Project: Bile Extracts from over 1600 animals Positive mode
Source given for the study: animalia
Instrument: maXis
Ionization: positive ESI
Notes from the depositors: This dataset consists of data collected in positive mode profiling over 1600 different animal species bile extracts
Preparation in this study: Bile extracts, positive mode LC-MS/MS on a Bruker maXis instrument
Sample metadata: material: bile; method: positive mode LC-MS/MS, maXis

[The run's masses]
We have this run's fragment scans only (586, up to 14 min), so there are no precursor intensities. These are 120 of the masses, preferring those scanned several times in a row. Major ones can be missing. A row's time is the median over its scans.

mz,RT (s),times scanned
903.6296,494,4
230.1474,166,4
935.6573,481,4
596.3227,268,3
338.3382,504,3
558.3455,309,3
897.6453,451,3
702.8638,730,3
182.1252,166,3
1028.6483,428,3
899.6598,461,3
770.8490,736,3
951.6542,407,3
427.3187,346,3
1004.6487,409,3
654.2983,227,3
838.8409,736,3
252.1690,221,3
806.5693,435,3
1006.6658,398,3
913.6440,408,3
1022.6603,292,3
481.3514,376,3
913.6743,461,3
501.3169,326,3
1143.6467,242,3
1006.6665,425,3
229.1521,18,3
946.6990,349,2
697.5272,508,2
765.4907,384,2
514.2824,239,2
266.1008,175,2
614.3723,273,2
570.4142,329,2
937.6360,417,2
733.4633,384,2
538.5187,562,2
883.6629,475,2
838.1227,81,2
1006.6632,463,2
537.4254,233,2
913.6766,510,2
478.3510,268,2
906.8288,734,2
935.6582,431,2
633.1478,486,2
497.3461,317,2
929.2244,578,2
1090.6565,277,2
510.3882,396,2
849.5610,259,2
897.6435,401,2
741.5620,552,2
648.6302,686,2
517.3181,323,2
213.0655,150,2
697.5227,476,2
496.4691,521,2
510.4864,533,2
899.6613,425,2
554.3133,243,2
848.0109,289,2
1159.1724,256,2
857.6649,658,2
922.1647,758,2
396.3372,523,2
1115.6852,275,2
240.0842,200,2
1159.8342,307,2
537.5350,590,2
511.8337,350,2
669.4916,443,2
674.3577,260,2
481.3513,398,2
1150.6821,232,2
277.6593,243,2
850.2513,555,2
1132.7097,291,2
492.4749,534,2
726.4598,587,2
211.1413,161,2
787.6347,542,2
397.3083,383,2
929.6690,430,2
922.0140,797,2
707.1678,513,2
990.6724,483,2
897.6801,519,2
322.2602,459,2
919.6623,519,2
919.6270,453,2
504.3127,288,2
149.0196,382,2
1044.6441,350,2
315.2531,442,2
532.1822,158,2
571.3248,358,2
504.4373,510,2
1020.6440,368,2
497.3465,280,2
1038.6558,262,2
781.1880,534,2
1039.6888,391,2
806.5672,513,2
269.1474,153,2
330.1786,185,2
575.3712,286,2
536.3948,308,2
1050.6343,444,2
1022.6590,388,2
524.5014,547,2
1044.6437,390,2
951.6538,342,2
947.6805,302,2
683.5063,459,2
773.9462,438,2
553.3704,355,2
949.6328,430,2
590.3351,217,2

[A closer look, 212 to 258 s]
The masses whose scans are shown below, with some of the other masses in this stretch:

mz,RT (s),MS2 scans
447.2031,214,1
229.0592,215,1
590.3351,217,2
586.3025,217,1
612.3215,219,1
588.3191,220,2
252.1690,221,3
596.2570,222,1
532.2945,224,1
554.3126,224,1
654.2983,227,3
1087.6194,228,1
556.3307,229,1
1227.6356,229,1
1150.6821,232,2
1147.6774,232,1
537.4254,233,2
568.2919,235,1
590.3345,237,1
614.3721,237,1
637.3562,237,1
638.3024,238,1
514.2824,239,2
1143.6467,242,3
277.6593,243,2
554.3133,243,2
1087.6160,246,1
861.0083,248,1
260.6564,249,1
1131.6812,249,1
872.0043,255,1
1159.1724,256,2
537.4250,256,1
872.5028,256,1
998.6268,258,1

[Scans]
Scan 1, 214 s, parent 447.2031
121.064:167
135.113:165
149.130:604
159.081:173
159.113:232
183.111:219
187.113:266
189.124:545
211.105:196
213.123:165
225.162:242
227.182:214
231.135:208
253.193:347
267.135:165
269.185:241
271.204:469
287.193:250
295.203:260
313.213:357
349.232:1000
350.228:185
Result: No confident match or formula.

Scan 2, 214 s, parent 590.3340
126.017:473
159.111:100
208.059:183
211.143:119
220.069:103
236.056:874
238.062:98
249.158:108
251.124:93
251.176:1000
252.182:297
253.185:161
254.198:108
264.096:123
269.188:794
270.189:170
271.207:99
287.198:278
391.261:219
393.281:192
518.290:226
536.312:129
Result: Likely formula C29H51NO9S ([M+H]+, ion C29H52NO9S+). Class: Steroids and steroid derivatives. A better scan would help confirm this.

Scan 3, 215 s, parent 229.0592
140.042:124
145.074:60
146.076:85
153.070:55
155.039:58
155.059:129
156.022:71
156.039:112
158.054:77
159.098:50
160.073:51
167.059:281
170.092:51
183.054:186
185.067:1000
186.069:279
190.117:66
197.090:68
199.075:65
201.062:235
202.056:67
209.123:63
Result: The ion is C12H9N2O3+. A better scan would help confirm this.

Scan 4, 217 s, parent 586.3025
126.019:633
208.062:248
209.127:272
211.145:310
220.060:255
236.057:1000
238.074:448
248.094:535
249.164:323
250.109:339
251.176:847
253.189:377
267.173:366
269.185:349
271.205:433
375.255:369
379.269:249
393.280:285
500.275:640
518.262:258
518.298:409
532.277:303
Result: Best ion formula, uncertain: C28H45KN5O6+. This ion alone may not settle the call.

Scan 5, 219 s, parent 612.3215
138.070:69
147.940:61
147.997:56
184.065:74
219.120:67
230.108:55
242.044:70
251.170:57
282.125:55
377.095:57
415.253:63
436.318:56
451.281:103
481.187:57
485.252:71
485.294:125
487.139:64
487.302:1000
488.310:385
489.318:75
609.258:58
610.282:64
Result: Elutes with scan 2, and together they fit one molecule, C29H51NO9S, as [M+H]+ there and [M+Na]+ here. The ion is then C29H51NNaO9S+.

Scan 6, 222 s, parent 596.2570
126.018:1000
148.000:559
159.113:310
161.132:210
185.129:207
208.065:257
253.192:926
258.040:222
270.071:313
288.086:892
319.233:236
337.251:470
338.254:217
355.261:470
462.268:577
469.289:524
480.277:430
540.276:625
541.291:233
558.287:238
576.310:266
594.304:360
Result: Fragments: 355.261 C24H35O2+, 337.251 C24H33O+, 126.018 C5H4NO3+. Best ion formula, uncertain: C26H46NO10S2+.
Ranked candidates for C26H45NO10S2 [M+H]+:
- 3-Sulfocholyltaurine, CC(CCC(=O)NCCS(=O)(=O)O)C1CCC2C3C(O)CC4CC(OS(=O)(=O)O)CCC4(C)C3CC(O)C12C 7%
- CC(CCC(=O)NCCS(=O)(=O)O)C1CCC2C3C(OS(=O)(=O)O)C(O)C4CC(O)CCC4(C)C3CCC12C 3%
- something else 90%

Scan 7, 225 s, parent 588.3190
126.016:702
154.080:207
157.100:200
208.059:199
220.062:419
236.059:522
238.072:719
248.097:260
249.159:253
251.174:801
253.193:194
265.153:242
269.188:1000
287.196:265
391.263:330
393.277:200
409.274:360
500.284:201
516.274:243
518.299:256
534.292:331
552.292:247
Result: Likely formula C29H49NO9S ([M+H]+, ion C29H50NO9S+). Class: Steroids and steroid derivatives. A better scan would help confirm this.

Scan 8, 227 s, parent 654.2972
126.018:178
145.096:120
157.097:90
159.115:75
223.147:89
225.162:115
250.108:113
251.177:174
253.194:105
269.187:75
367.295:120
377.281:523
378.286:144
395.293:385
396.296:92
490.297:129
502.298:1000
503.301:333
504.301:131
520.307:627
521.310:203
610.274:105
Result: Assigned ions: 377.281 C27H37O+, 251.177 C19H23+, 126.018 C5H4NO3+. Likely formula C29H51NO11S2 ([M+H]+, ion C29H52NO11S2+). Class: Steroids and steroid derivatives.

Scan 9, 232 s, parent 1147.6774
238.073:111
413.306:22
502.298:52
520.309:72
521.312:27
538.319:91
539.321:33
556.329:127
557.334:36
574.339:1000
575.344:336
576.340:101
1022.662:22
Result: The ion is C58H103N2O16S2+. Much of the strong signal is not assigned to this ion.

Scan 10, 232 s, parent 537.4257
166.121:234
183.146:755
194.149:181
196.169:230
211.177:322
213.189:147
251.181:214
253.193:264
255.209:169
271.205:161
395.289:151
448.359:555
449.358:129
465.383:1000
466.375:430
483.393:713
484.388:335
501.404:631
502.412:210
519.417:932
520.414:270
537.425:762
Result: Fragment formulas: 519.417 C31H55N2O4+, 483.393 C31H51N2O2+, 465.383 C31H49N2O+. Likely formula C31H56N2O5 ([M+H]+, ion C31H57N2O5+). Class: Steroids and steroid derivatives.

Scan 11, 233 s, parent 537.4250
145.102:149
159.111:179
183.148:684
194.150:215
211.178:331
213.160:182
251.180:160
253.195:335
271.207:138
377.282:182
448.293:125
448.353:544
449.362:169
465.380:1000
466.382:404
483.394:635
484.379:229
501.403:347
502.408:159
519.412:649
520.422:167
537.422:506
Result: Fragment formulas: 519.412 C31H55N2O4+, 501.403 C31H53N2O3+, 483.394 C31H51N2O2+, 183.148 C10H19N2O+. Likely formula C31H56N2O5 ([M+H]+, ion C31H57N2O5+). Class: Steroids and steroid derivatives.

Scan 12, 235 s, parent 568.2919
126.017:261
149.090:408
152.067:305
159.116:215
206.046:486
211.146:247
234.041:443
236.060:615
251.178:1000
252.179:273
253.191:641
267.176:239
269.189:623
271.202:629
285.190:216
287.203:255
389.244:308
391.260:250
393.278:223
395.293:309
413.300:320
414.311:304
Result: Likely formula C27H47NO8S ([M+Na]+, ion C27H47NNaO8S+). This ion alone may not settle the call.

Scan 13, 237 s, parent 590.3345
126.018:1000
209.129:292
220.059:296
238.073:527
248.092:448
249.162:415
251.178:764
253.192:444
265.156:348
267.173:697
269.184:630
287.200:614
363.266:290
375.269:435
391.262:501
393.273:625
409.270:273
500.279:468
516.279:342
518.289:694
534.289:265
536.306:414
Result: Likely formula C29H51NO9S ([M+H]+, ion C29H52NO9S+). Class: Steroids and steroid derivatives. A better scan would help confirm this.

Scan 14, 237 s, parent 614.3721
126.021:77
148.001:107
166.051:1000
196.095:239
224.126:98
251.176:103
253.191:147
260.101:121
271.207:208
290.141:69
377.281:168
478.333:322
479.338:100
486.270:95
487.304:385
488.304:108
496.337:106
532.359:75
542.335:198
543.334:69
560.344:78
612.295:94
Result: Best ion formula, uncertain: C32H54NO10+. What was isolated is the M+2 isotope of that ion.

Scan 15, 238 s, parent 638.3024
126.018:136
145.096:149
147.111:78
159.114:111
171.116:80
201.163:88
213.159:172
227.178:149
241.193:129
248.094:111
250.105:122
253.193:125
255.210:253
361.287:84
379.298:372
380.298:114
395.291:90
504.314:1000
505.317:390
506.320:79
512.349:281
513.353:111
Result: Best ion formula, uncertain: C38H44N3O4S+. A better scan would help confirm this.

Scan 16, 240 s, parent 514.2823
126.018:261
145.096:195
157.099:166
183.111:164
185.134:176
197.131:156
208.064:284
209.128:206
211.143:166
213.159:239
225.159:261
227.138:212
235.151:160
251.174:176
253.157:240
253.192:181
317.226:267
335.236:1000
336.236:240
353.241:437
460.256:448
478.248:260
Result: Peaks explained: 335.236 C24H31O+, 317.226 C24H29+, 253.157 C18H21O+, 208.064 C7H14NO4S+, 185.134 C14H17+, 126.018 C5H4NO3+. Likely formula C26H43NO7S ([M+H]+, ion C26H44NO7S+). Class: Steroids and steroid derivatives.
Ranked candidates for C26H43NO7S [M+H]+:
- 7-oxo-taurodeoxycholate, CC(CCC(=O)NCCS(=O)(=O)O)C1CCC2C3C(=O)CC4CC(O)CCC4(C)C3CC(O)C12C 49%
- CC(CCC(=O)NCCS(=O)(=O)O)C1CCC23C4C(CC(O)C12C)C1(C)CCC(O)CC1CC43O 3%
- something else 48%

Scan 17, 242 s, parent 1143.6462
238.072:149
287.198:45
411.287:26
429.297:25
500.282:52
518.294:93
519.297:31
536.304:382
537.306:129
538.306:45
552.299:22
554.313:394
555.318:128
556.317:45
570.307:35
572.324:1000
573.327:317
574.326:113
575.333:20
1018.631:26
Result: Best ion formula, uncertain: C58H99N2O16S2+. This ion alone may not settle the call. Much of the strong signal is not assigned to this ion.

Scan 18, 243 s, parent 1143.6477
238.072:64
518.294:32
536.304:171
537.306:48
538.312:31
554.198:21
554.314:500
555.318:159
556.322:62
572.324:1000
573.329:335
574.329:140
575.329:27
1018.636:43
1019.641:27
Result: Best ion formula, uncertain: C58H99N2O16S2+. This ion alone may not settle the call. Much of the strong signal is not assigned to this ion.

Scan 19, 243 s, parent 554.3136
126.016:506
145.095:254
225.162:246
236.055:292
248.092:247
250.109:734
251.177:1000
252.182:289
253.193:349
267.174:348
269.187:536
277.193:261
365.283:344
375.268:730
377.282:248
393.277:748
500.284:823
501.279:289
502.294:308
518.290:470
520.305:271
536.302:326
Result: Assigned ions: 500.284 C29H42NO4S+, 393.277 C27H37O2+, 251.177 C19H23+. Best ion formula, uncertain: C29H48NO7S+.

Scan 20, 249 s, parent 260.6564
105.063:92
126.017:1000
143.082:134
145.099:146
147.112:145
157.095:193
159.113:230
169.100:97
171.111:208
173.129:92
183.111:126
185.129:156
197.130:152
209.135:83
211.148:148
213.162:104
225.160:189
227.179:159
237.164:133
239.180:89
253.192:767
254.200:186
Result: No confident match or formula.

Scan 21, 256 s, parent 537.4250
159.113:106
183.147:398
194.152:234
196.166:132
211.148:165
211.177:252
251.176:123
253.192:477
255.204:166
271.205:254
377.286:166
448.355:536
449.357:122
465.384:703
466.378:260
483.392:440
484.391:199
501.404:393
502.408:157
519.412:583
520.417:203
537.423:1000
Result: Fragment formulas: 519.412 C31H55N2O4+, 501.404 C31H53N2O3+, 483.392 C31H51N2O2+, 465.384 C31H49N2O+, 448.355 C31H46NO+, 271.205 C19H27O+. Likely formula C31H56N2O5 ([M+H]+, ion C31H57N2O5+). Class: Steroids and steroid derivatives.

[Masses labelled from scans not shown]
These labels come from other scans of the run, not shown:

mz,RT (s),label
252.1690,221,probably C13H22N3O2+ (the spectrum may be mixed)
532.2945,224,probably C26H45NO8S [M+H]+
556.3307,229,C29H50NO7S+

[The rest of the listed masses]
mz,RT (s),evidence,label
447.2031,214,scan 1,not assigned
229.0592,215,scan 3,probably C12H9N2O3+
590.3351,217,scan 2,probably C29H51NO9S [M+H]+
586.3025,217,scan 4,tentatively C28H45KN5O6+
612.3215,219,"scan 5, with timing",probably [M+Na]+ of the molecule that gives 590.3351 (C29H51NO9S)
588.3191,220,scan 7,probably C29H49NO9S [M+H]+
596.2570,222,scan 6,tentatively C26H46NO10S2+
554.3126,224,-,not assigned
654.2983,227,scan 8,probably C29H51NO11S2 [M+H]+
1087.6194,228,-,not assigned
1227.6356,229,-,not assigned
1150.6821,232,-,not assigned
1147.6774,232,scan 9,probably C58H103N2O16S2+ (the spectrum may be mixed)
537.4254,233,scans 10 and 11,probably C31H56N2O5 [M+H]+
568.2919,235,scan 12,probably C27H47NO8S [M+Na]+
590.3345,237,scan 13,probably C29H51NO9S [M+H]+
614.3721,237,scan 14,perhaps an isotope peak of C32H54NO10+
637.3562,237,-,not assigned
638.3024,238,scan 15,tentatively C38H44N3O4S+
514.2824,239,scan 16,probably C26H43NO7S [M+H]+
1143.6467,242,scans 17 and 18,tentatively C58H99N2O16S2+ (the spectrum may be mixed)
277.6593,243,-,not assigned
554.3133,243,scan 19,tentatively C29H48NO7S+
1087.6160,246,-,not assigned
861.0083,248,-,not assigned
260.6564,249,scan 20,not assigned
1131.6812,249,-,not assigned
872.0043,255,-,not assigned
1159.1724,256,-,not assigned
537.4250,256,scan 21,probably C31H56N2O5 [M+H]+
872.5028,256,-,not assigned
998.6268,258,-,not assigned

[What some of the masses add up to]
- At 217 s, 2 masses probably come from one molecule, C29H51NO9S: 590.3351 [M+H]+ and 612.3215 [M+Na]+.